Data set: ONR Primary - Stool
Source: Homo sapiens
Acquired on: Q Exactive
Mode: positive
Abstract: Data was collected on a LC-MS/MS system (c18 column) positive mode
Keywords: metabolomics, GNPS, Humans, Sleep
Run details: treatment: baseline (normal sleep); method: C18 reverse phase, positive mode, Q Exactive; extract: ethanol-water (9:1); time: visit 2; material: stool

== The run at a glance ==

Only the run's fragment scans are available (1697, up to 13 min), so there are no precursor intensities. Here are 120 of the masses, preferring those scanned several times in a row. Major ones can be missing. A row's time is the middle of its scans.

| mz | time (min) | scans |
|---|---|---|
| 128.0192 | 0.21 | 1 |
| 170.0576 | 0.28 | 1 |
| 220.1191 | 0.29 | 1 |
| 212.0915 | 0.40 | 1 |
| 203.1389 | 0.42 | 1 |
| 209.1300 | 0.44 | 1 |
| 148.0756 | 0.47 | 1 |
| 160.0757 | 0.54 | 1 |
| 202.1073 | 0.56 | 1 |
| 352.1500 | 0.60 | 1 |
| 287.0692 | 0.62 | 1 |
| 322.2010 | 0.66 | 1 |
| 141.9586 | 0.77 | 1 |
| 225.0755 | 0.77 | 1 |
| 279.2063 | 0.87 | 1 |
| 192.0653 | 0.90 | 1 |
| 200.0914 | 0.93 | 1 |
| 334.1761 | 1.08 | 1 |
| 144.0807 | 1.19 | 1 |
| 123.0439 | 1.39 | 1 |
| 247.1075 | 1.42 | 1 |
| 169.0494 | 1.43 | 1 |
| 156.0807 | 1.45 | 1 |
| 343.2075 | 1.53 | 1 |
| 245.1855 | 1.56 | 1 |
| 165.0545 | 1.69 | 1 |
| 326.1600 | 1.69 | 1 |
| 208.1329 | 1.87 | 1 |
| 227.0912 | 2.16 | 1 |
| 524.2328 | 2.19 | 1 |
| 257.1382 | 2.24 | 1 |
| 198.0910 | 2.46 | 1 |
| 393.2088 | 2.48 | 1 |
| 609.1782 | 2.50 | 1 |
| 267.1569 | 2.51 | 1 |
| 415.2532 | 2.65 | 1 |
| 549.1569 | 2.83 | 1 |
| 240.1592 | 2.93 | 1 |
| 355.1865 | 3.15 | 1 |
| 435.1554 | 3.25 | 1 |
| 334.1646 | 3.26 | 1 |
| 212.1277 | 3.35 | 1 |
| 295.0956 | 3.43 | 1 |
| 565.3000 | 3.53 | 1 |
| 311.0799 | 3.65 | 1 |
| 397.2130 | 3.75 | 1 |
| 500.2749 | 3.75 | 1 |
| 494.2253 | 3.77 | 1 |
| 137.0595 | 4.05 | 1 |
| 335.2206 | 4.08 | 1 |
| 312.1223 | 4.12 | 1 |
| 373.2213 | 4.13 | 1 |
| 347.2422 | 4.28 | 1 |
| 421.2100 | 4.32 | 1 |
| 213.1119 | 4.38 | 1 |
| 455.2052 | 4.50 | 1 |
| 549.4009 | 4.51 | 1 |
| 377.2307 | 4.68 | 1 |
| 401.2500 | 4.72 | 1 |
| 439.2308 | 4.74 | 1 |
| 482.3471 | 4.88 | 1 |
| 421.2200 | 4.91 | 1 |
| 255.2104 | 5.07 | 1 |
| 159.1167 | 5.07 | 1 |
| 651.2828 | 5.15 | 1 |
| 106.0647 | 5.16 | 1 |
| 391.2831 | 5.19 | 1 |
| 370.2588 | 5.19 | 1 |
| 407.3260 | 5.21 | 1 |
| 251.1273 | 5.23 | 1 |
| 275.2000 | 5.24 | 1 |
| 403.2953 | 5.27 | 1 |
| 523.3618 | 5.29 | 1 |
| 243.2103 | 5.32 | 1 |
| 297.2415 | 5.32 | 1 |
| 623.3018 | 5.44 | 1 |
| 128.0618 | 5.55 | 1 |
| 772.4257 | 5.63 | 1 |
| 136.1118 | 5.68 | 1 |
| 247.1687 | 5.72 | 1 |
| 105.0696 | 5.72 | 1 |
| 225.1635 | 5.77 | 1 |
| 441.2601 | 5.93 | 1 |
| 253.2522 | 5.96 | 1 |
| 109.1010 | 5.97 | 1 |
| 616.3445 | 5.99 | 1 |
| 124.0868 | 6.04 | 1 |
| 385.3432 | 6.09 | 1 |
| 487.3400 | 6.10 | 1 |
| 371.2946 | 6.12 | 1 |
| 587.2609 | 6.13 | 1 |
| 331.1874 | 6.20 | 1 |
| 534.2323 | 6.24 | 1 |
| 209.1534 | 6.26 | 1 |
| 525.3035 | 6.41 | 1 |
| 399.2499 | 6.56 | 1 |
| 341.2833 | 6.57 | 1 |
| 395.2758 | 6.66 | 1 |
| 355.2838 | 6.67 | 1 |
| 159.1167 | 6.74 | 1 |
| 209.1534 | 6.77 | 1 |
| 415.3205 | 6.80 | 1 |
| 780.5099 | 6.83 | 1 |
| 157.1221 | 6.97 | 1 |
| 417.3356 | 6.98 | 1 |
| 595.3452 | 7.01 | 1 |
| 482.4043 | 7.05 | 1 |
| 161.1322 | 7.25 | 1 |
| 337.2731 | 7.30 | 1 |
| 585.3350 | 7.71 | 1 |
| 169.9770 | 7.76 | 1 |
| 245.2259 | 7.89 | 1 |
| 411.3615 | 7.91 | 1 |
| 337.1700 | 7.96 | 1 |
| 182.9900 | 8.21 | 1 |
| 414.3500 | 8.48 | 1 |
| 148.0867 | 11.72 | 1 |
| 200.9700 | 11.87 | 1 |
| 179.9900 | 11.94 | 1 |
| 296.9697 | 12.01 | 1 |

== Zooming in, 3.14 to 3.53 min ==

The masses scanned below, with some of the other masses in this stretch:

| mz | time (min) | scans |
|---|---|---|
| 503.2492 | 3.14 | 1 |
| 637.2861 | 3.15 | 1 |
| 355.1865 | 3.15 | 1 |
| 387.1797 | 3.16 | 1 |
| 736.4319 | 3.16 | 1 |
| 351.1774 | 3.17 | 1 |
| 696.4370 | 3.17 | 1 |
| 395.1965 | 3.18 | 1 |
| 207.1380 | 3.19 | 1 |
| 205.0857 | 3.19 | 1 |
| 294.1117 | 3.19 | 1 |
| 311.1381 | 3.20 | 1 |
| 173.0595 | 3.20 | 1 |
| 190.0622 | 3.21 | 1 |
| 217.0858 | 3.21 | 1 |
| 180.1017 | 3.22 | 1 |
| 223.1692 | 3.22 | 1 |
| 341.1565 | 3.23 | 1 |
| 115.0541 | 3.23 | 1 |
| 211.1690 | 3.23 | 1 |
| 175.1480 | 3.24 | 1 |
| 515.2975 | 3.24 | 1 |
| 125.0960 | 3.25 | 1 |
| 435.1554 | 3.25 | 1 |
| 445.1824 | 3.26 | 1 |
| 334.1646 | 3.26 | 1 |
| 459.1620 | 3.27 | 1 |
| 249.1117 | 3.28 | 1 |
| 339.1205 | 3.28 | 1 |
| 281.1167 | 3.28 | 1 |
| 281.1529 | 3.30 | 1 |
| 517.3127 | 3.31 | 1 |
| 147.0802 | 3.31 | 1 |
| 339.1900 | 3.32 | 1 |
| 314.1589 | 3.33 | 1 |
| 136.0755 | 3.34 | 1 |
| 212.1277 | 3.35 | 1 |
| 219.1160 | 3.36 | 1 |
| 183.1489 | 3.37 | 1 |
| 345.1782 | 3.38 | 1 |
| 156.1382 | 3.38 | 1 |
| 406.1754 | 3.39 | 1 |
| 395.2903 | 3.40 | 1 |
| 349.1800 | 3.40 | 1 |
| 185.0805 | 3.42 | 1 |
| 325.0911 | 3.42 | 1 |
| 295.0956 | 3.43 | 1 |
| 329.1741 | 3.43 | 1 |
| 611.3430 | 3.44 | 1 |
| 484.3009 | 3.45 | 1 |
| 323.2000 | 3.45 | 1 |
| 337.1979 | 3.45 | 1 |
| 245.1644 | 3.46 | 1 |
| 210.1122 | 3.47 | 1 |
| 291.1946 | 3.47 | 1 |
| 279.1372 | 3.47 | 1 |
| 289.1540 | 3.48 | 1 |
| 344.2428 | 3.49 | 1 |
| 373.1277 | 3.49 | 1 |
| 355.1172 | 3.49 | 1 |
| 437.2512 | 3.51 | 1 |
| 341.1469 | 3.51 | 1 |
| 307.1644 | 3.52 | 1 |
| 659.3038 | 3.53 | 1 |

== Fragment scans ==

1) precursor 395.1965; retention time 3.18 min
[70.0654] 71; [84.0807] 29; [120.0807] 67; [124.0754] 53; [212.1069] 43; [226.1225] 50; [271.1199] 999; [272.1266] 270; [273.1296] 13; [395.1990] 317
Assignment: Ion formula probably C23H27N2O4+.
Fragment ions:
  395.1990 C23H27N2O4+ precursor
  271.1199 C16H17NO3+•
  226.1225 C15H16NO+
  212.1069 C14H14NO+
  124.0754 C7H10NO+
  120.0807 C8H10N+
  70.0654 C4H8N+

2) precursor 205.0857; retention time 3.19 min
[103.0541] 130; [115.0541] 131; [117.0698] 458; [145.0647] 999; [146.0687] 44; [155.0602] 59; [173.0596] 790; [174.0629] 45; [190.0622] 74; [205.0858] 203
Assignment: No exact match. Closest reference: Sinapyl alcohol, COc1cc(C=CCO)cc(OC)c1O ([M+H-H2O]+ 193.0859), shifted by +12.0000 (+C). (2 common, 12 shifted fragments) Ion formula C12H13O3+.
Fragment ions:
  205.0858 C12H13O3+ precursor
  173.0596 C11H9O2+ (CH4O lost)
  145.0647 C10H9O+ (C2H4O2 lost)
  117.0698 C9H9+ (C3H4O3 lost)
  115.0541 C9H7+ (C3H6O3 lost)
  103.0541 C8H7+

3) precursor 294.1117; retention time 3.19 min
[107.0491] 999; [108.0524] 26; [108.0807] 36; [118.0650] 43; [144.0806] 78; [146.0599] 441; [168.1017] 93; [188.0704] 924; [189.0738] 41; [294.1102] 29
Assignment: Ion formula probably C18H16NO3+.
Fragment ions:
  294.1102 C18H16NO3+ precursor
  188.0704 C11H10NO2+
  146.0599 C9H8NO+
  144.0806 C10H10N+
  118.0650 C8H8N+
  107.0491 C7H7O+

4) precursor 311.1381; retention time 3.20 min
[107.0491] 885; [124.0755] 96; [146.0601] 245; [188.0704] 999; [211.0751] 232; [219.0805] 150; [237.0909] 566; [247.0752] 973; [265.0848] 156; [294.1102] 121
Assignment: Ion formula C18H19N2O3+; adduct and structure open.
Fragment ions:
  265.0848 C17H13O3+ (CH6N2 lost)
  247.0752 C17H11O2+
  237.0909 C16H13O2+ (C2H6N2O lost)
  219.0805 C16H11O+ (C2H8N2O2 lost)
  211.0751 C14H11O2+
  188.0704 C11H10NO2+
  146.0601 C9H8NO+
  124.0755 C7H10NO+
  107.0491 C7H7O+

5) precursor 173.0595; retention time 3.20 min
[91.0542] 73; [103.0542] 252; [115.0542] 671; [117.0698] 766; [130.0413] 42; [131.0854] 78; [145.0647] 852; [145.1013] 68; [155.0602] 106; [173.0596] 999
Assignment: Ion formula C11H9O2+; adduct and structure open.
Fragment ions:
  173.0596 C11H9O2+ precursor
  145.0647 C10H9O+ (CO lost)
  117.0698 C9H9+ (C2O2 lost)
  115.0542 C9H7+ (C2H2O2 lost)
  103.0542 C8H7+ (C3H2O2 lost)
  91.0542 C7H7+ (C4H2O2 lost)

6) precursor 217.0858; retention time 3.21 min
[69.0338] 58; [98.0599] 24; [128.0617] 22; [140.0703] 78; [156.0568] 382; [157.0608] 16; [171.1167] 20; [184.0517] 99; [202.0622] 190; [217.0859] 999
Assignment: Ion formula C13H13O3+; adduct and structure open.
Chance of each structure for C13H12O3 [M+H]+:
  COc1ccc2ccccc(=O)c2c1OC (in silico) 0.14
  something else 0.86
Fragment ions:
  217.0859 C13H13O3+ precursor
  202.0622 C12H10O3+•
  184.0517 C12H8O2+•
  156.0568 C11H8O+•
  69.0338 C4H5O+

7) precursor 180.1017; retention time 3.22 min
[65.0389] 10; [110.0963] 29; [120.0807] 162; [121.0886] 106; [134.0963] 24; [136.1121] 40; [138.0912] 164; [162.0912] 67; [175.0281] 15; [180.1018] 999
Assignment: Ion formula C10H14NO2+; adduct and structure open.
Fragment ions:
  180.1018 C10H14NO2+ precursor
  162.0912 C10H12NO+ (H2O lost)
  138.0912 C8H12NO+ (C2H2O lost)
  136.1121 C9H14N+ (CO2 lost)
  134.0963 C9H12N+ (CH2O2 lost)
  121.0886 C8H11N+•
  120.0807 C8H10N+ (C2H4O2 lost)
  110.0963 C7H12N+ (C3H2O2 lost)
  65.0389 C5H5+

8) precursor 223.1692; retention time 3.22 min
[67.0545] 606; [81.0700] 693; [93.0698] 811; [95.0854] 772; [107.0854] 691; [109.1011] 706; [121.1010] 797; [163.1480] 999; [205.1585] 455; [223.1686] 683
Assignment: Ion formula C14H23O2+; adduct and structure open.
Fragment ions:
  223.1686 C14H23O2+ precursor
  205.1585 C14H21O+ (H2O lost)
  163.1480 C12H19+ (C2H4O2 lost)
  121.1010 C9H13+
  109.1011 C8H13+
  107.0854 C8H11+
  95.0854 C7H11+
  93.0698 C7H9+
  81.0700 C6H9+
  67.0545 C5H7+

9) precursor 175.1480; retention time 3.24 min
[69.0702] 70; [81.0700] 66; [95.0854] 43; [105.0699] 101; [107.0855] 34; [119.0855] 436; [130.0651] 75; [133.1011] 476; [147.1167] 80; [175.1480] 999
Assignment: Ion formula C13H19+; adduct and structure open.
Chance of each structure for C13H20O [M+H-H2O]+:
  2,5,5-trimethyl-1,3,6,7-tetrahydronaphthalen-2-ol, CC1(O)CC=C2C(=CCCC2(C)C)C1 0.12
  CC1=CC2=CC(O)CC(C)(C)C2CC1 (in silico) 0.03
  something else 0.85
Fragment ions:
  175.1480 C13H19+ precursor
  147.1167 C11H15+ (C2H4 lost)
  133.1011 C10H13+ (C3H6 lost)
  119.0855 C9H11+ (C4H8 lost)
  107.0855 C8H11+ (C5H8 lost)
  105.0699 C8H9+ (C5H10 lost)
  95.0854 C7H11+ (C6H8 lost)
  81.0700 C6H9+ (C7H10 lost)
  69.0702 C5H9+

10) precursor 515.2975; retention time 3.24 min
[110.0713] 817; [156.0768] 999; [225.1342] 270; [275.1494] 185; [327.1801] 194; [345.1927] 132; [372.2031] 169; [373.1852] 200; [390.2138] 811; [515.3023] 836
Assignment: Low-mass fragments fit 156.0768 C6H10N3O2+, 110.0713 C5H8N3+.

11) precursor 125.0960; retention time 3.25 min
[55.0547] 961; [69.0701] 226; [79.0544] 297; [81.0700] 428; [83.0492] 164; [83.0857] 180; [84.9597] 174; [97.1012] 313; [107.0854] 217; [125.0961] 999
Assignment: Ion formula C8H13O+; adduct and structure open.
Fragment ions:
  125.0961 C8H13O+ precursor
  107.0854 C8H11+ (H2O lost)
  97.1012 C7H13+ (CO lost)
  83.0857 C6H11+ (C2H2O lost)
  83.0492 C5H7O+ (C3H6 lost)
  81.0700 C6H9+ (C2H4O lost)
  79.0544 C6H7+ (C2H6O lost)
  69.0701 C5H9+ (C3H4O lost)
  55.0547 C4H7+ (C4H6O lost)

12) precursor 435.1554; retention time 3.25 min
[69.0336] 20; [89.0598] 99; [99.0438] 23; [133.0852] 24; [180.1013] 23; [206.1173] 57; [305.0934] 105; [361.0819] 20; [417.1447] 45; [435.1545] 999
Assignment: Ion formula probably C19H28N2NaO6S+. A better scan would help confirm this.
Fragment ions:
  435.1545 C19H28N2NaO6S+ precursor
  417.1447 C19H26N2NaO5S+ (H2O lost)
  361.0819 C15H18N2NaO5S+ (C4H10O lost)
  305.0934 C13H18N2NaO3S+
  206.1173 C12H16NO2+
  180.1013 C10H14NO2+
  133.0852 C6H13O3+
  99.0438 C5H7O2+
  89.0598 C4H9O2+
  69.0336 C4H5O+

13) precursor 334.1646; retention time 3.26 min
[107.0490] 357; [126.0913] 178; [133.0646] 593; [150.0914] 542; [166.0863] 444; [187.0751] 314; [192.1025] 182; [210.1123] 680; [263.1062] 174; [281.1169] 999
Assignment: Ion formula C18H24NO5+; adduct and structure open.
Fragment ions:
  281.1169 C18H17O3+ (2 H2O + NH3 lost)
  263.1062 C18H15O2+
  210.1123 C11H16NO3+
  192.1025 C11H14NO2+
  187.0751 C12H11O2+
  166.0863 C9H12NO2+
  150.0914 C9H12NO+
  133.0646 C9H9O+
  107.0490 C7H7O+

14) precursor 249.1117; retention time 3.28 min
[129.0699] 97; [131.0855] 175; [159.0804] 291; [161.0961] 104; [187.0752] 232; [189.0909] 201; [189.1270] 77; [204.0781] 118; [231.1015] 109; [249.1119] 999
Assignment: Ion formula C14H17O4+; adduct and structure open.
Fragment ions:
  249.1119 C14H17O4+ precursor
  231.1015 C14H15O3+ (H2O lost)
  204.0781 C12H12O3+•
  189.0909 C12H13O2+ (C2H4O2 lost)
  187.0752 C12H11O2+ (C2H6O2 lost)
  161.0961 C11H13O+ (C3H4O3 lost)
  159.0804 C11H11O+ (C3H6O3 lost)
  131.0855 C10H11+
  129.0699 C10H9+

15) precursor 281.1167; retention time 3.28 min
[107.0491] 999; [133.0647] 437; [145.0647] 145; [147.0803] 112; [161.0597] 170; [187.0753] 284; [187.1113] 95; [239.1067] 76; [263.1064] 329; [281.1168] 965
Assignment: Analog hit: Enterodiol | OCC(Cc1cccc(O)c1)C(CO)Cc1cccc(O)c1 | [M+H-H2O]+ | delta -4.0313 | -H4. 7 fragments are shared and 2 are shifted. That gives C18H17O3+. The scaffold is a hypothesis.
Fragment ions:
  281.1168 C18H17O3+ precursor
  263.1064 C18H15O2+ (H2O lost)
  147.0803 C10H11O+
  145.0647 C10H9O+
  133.0647 C9H9O+
  107.0491 C7H7O+

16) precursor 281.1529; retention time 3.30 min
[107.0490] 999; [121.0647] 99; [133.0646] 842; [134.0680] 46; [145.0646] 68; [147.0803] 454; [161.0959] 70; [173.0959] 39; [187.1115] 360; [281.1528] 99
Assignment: Ion formula C19H21O2+; adduct and structure open.
Fragment ions:
  281.1528 C19H21O2+ precursor
  187.1115 C13H15O+ (C6H6O lost)
  161.0959 C11H13O+
  147.0803 C10H11O+
  145.0646 C10H9O+
  133.0646 C9H9O+
  121.0647 C8H9O+
  107.0490 C7H7O+

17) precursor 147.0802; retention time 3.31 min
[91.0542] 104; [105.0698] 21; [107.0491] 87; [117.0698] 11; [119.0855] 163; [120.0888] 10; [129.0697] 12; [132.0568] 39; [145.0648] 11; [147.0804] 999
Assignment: Ion formula C10H11O+; adduct and structure open.
Fragment ions:
  147.0804 C10H11O+ precursor
  132.0568 C9H8O+•
  129.0697 C10H9+ (H2O lost)
  119.0855 C9H11+ (CO lost)
  117.0698 C9H9+ (CH2O lost)
  107.0491 C7H7O+ (C3H4 lost)
  105.0698 C8H9+ (C2H2O lost)
  91.0542 C7H7+ (C3H4O lost)

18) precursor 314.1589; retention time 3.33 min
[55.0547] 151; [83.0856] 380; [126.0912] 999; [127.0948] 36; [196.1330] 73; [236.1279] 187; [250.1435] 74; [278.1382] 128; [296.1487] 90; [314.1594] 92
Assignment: Ion formula C15H24NO6+; adduct and structure open. Likely class: Carboxylic acids and derivatives.
Fragment ions:
  314.1594 C15H24NO6+ precursor
  296.1487 C15H22NO5+ (H2O lost)
  278.1382 C15H20NO4+ (2 H2O lost)
  250.1435 C14H20NO3+ (CH2O2 + H2O lost)
  236.1279 C13H18NO3+ (C2H6O3 lost)
  196.1330 C11H18NO2+
  126.0912 C7H12NO+
  83.0856 C6H11+
  55.0547 C4H7+

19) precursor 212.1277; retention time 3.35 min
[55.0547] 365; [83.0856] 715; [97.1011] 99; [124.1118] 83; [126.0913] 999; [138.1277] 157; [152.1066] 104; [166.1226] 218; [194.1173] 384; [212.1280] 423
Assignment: Ion formula C11H18NO3+; adduct and structure open.
Fragment ions:
  212.1280 C11H18NO3+ precursor
  194.1173 C11H16NO2+ (H2O lost)
  166.1226 C10H16NO+ (CH2O2 lost)
  152.1066 C9H14NO+ (C2H4O2 lost)
  138.1277 C9H16N+ (C2H2O3 lost)
  126.0913 C7H12NO+ (C4H6O2 lost)
  124.1118 C8H14N+ (C3H4O3 lost)
  97.1011 C7H13+
  83.0856 C6H11+
  55.0547 C4H7+

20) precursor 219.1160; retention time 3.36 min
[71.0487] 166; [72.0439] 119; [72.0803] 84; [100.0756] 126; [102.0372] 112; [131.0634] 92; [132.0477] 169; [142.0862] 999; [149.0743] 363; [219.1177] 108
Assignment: Ion formula C9H19N2O2S+; adduct and structure open. Likely class: Carboxylic acids and derivatives.
Fragment ions:
  219.1177 C9H19N2O2S+ precursor
  149.0743 C5H13N2OS+ (C4H6O lost)
  142.0862 C7H12NO2+ (C2H7NS lost)
  132.0477 C5H10NOS+ (C4H9NO lost)
  131.0634 C5H11N2S+ (C4H8O2 lost)
  102.0372 C4H8NS+
  100.0756 C5H10NO+
  72.0803 C4H10N+
  72.0439 C3H6NO+
  71.0487 C4H7O+

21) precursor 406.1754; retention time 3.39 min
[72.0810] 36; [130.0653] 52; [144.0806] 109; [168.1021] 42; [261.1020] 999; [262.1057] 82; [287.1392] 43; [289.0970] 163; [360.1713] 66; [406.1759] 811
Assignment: C23H24N3O4+; most likely C23H23N3O4 as [M+H]+. No structure assigned. Likely class: Carboxylic acids and derivatives.
Fragment ions:
  406.1759 C23H24N3O4+ precursor
  360.1713 C22H22N3O2+ (CH2O2 lost)
  289.0970 C18H13N2O2+
  287.1392 C16H19N2O3+
  261.1020 C17H13N2O+
  168.1021 C9H14NO2+
  144.0806 C10H10N+
  130.0653 C9H8N+

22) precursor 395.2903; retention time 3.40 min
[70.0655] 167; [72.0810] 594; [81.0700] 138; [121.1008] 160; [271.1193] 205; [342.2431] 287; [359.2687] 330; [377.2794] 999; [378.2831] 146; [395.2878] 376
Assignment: C22H39N2O4+; most likely C22H38N2O4 as [M+H]+. No structure assigned.
Fragment ions:
  395.2878 C22H39N2O4+ precursor
  377.2794 C22H37N2O3+ (H2O lost)
  359.2687 C22H35N2O2+ (2 H2O lost)
  342.2431 C22H32NO2+ (2 H2O + NH3 lost)
  121.1008 C9H13+
  81.0700 C6H9+
  72.0810 C4H10N+
  70.0655 C4H8N+

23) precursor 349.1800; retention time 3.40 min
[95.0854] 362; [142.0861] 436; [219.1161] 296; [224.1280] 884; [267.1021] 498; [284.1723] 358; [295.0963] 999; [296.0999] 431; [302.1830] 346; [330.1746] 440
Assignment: Low-mass fragments fit 142.0861 C7H12NO2+, 95.0854 C7H11+.

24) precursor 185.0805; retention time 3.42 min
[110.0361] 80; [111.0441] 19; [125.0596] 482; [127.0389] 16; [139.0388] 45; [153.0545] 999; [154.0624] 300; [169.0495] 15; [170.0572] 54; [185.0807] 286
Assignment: C9H12O4, seen as [M+H]+. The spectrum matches 3,4,5-Trimethoxyphenol, COc1cc(O)cc(OC)c1OC (MSI level 2).
Fragment ions:
  185.0807 C9H13O4+ precursor
  154.0624 C8H10O3+•
  153.0545 C8H9O3+ (CH4O lost)
  139.0388 C7H7O3+ (C2H6O lost)
  127.0389 C6H7O3+ (C3H6O lost)
  125.0596 C7H9O2+ (C2H4O2 lost)
  111.0441 C6H7O2+ (C3H6O2 lost)

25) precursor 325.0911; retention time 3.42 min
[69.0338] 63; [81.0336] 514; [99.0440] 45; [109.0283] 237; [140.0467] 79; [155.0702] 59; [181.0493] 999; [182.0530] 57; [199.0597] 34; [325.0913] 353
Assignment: Ion formula C15H17O8+; adduct and structure open.
Chance of each structure for C15H20O10 [M+H-2H2O]+:
  COc1cc(C(=O)OCC2OC(O)C(O)C(O)C2O)cc(OC)c1O 0.28
  something else 0.72
Fragment ions:
  325.0913 C15H17O8+ precursor
  181.0493 C9H9O4+
  155.0702 C8H11O3+
  109.0283 C6H5O2+
  99.0440 C5H7O2+
  81.0336 C5H5O+
  69.0338 C4H5O+

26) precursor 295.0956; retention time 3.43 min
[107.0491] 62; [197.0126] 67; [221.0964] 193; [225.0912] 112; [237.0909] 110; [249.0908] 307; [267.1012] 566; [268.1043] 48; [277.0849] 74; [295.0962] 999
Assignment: Ion formula C18H15O4+; adduct and structure open.
Fragment ions:
  295.0962 C18H15O4+ precursor
  277.0849 C18H13O3+ (H2O lost)
  267.1012 C17H15O3+ (CO lost)
  249.0908 C17H13O2+ (CH2O2 lost)
  237.0909 C16H13O2+ (C2H2O2 lost)
  225.0912 C15H13O2+ (C3H2O2 lost)
  221.0964 C16H13O+ (C2H2O3 lost)
  107.0491 C7H7O+

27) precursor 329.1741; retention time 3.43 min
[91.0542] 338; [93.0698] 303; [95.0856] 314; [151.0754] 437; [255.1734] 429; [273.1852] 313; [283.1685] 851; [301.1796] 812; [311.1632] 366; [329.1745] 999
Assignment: Formula only (level 4): ion C20H25O4+; adduct uncertain.
Fragment ions:
  329.1745 C20H25O4+ precursor
  311.1632 C20H23O3+ (H2O lost)
  301.1796 C19H25O3+ (CO lost)
  283.1685 C19H23O2+ (CH2O2 lost)
  273.1852 C18H25O2+ (C2O2 lost)
  255.1734 C18H23O+ (C2H2O3 lost)
  151.0754 C9H11O2+
  95.0856 C7H11+
  93.0698 C7H9+
  91.0542 C7H7+

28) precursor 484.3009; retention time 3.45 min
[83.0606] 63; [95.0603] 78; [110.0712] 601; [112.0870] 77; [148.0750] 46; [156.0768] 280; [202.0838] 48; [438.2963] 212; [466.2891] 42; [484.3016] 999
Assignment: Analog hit: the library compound | CCCCCCCCCCCC(=O)NC(Cc1c[nH]cn1)C(=O)O | [M+H]+ | delta +146.0579 | +C6H10O4. (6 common, 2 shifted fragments) That gives C24H41N3O7 ([M+H]+). The link is tentative.
Fragment ions:
  484.3016 C24H42N3O7+ precursor
  438.2963 C23H40N3O5+ (CH2O2 lost)
  156.0768 C6H10N3O2+
  112.0870 C5H10N3+
  110.0712 C5H8N3+
  95.0603 C5H7N2+
  83.0606 C4H7N2+

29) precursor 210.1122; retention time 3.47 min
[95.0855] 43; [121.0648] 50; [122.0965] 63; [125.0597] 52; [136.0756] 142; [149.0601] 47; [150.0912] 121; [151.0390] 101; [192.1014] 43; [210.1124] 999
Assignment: Ion formula C11H16NO3+; adduct and structure open.
Fragment ions:
  210.1124 C11H16NO3+ precursor
  192.1014 C11H14NO2+ (H2O lost)
  151.0390 C8H7O3+ (C3H9N lost)
  150.0912 C9H12NO+ (C2H4O2 lost)
  149.0601 C9H9O2+ (C2H7NO lost)
  136.0756 C8H10NO+ (C3H6O2 lost)
  125.0597 C7H9O2+ (C4H7NO lost)
  122.0965 C8H12N+ (C3H4O3 lost)
  121.0648 C8H9O+ (C3H7NO2 lost)
  95.0855 C7H11+

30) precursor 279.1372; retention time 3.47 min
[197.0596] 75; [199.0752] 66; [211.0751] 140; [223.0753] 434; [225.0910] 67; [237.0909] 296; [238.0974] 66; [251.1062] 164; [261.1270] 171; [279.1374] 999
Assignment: Ion formula C19H19O2+; adduct and structure open.
Fragment ions:
  279.1374 C19H19O2+ precursor
  261.1270 C19H17O+ (H2O lost)
  251.1062 C17H15O2+ (C2H4 lost)
  237.0909 C16H13O2+ (C3H6 lost)
  225.0910 C15H13O2+ (C4H6 lost)
  223.0753 C15H11O2+ (C4H8 lost)
  211.0751 C14H11O2+ (C5H8 lost)
  199.0752 C13H11O2+ (C6H8 lost)
  197.0596 C13H9O2+ (C6H10 lost)

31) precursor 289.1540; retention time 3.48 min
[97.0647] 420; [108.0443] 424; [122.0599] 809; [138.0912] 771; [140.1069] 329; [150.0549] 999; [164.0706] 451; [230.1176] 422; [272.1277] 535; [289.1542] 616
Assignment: Ion formula C16H21N2O3+; adduct and structure open.
Fragment ions:
  289.1542 C16H21N2O3+ precursor
  272.1277 C16H18NO3+ (NH3 lost)
  230.1176 C14H16NO2+ (C2H5NO lost)
  164.0706 C9H10NO2+
  150.0549 C8H8NO2+
  140.1069 C8H14NO+
  138.0912 C8H12NO+
  122.0599 C7H8NO+
  108.0443 C6H6NO+
  97.0647 C6H9O+

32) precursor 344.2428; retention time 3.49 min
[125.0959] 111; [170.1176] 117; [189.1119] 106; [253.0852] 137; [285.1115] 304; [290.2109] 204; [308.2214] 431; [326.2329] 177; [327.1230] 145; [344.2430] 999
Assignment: Ion formula C18H34NO5+; adduct and structure open.
Fragment ions:
  344.2430 C18H34NO5+ precursor
  326.2329 C18H32NO4+ (H2O lost)
  308.2214 C18H30NO3+ (2 H2O lost)
  290.2109 C18H28NO2+ (3 H2O lost)
  189.1119 C9H17O4+
  170.1176 C9H16NO2+
  125.0959 C8H13O+

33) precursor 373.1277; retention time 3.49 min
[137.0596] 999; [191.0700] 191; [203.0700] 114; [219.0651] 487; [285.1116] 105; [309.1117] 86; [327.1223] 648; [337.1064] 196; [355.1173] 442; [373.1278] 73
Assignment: Ion formula C20H21O7+; adduct and structure open.
Fragment ions:
  373.1278 C20H21O7+ precursor
  355.1173 C20H19O6+ (H2O lost)
  337.1064 C20H17O5+ (2 H2O lost)
  327.1223 C19H19O5+ (CH2O2 lost)
  309.1117 C19H17O4+ (CH2O2 + H2O lost)
  285.1116 C17H17O4+ (C3H4O3 lost)
  219.0651 C12H11O4+
  203.0700 C12H11O3+
  191.0700 C11H11O3+
  137.0596 C8H9O2+

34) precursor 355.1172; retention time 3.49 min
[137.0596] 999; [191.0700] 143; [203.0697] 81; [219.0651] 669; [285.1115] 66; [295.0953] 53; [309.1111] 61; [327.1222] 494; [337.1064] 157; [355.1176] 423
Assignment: Ion formula C20H19O6+; adduct and structure open.
Fragment ions:
  355.1176 C20H19O6+ precursor
  337.1064 C20H17O5+ (H2O lost)
  327.1222 C19H19O5+ (CO lost)
  309.1111 C19H17O4+ (CH2O2 lost)
  295.0953 C18H15O4+ (C2H4O2 lost)
  285.1115 C17H17O4+ (C3H2O2 lost)
  219.0651 C12H11O4+
  203.0697 C12H11O3+
  191.0700 C11H11O3+
  137.0596 C8H9O2+

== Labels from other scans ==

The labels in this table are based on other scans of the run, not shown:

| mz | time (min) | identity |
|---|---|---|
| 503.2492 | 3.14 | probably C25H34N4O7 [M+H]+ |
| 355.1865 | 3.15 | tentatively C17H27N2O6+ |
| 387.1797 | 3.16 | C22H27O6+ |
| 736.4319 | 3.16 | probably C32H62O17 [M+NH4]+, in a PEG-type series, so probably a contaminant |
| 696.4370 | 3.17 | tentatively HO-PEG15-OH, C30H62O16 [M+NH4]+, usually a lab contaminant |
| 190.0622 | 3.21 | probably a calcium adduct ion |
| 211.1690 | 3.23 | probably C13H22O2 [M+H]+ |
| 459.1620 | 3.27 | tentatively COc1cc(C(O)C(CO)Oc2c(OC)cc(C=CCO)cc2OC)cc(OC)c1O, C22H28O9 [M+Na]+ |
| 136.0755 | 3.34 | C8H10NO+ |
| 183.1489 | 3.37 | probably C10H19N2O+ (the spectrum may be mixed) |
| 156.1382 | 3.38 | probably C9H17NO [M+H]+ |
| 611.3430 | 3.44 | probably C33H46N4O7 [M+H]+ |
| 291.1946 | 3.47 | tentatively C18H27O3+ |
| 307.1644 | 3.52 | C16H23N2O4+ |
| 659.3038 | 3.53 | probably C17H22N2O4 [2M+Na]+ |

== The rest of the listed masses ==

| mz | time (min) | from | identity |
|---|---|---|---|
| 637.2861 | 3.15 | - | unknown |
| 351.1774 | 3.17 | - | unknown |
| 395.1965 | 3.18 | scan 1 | tentatively C23H27N2O4+ |
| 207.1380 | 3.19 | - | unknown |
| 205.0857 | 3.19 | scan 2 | C12H13O3+ |
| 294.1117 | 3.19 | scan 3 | tentatively C18H16NO3+ |
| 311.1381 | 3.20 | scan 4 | C18H19N2O3+ |
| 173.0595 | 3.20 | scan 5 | C11H9O2+ |
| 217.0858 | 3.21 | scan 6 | C13H13O3+ |
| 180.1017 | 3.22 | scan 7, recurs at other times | C10H14NO2+ (perhaps background, or a peak's tail) |
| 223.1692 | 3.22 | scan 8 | C14H23O2+ |
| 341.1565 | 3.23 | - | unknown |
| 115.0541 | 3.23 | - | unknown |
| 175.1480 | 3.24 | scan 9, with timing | probably [M+H-2H2O]+ of the molecule that gives 211.1690 (C13H22O2) |
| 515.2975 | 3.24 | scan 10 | unknown |
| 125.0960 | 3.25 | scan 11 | C8H13O+ |
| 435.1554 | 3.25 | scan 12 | tentatively C19H28N2NaO6S+ |
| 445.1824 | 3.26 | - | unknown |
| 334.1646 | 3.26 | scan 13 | C18H24NO5+ |
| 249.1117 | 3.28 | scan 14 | C14H17O4+ |
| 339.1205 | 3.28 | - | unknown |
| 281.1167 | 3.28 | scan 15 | C18H17O3+ |
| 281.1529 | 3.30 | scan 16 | C19H21O2+ |
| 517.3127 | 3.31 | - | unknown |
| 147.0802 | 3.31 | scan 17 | C10H11O+ |
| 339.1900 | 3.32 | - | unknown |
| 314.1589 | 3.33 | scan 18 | C15H24NO6+ |
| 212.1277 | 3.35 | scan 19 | C11H18NO3+ |
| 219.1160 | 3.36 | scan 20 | C9H19N2O2S+ |
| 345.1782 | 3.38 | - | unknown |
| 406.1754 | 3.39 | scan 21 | probably C23H23N3O4 [M+H]+ |
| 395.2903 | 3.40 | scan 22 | probably C22H38N2O4 [M+H]+ |
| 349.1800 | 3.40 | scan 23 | unknown |
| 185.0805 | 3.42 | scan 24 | putatively 3,4,5-Trimethoxyphenol, C9H12O4 [M+H]+ |
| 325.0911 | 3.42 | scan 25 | C15H17O8+ |
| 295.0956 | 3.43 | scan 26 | C18H15O4+ |
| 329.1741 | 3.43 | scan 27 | C20H25O4+ |
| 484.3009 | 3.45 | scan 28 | probably C24H41N3O7 [M+H]+ |
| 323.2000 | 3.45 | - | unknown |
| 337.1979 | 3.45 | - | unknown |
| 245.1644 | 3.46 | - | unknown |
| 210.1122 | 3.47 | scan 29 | C11H16NO3+ |
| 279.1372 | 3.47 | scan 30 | C19H19O2+ |
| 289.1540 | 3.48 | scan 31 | C16H21N2O3+ |
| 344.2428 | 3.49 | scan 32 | C18H34NO5+ |
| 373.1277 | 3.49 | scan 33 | C20H21O7+ |
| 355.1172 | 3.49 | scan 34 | C20H19O6+ |
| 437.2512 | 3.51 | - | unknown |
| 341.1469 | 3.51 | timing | probably [M+Na]+ of the molecule that gives 659.3038 (C17H22N2O4) |

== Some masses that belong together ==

- At 3.23 min, 2 masses probably come from one molecule, C13H22O2: 211.1690 [M+H]+ and 175.1480 [M+H-2H2O]+.
- At 3.53 min, 2 masses probably come from one molecule, C17H22N2O4: 659.3038 [2M+Na]+ and 341.1469 [M+Na]+.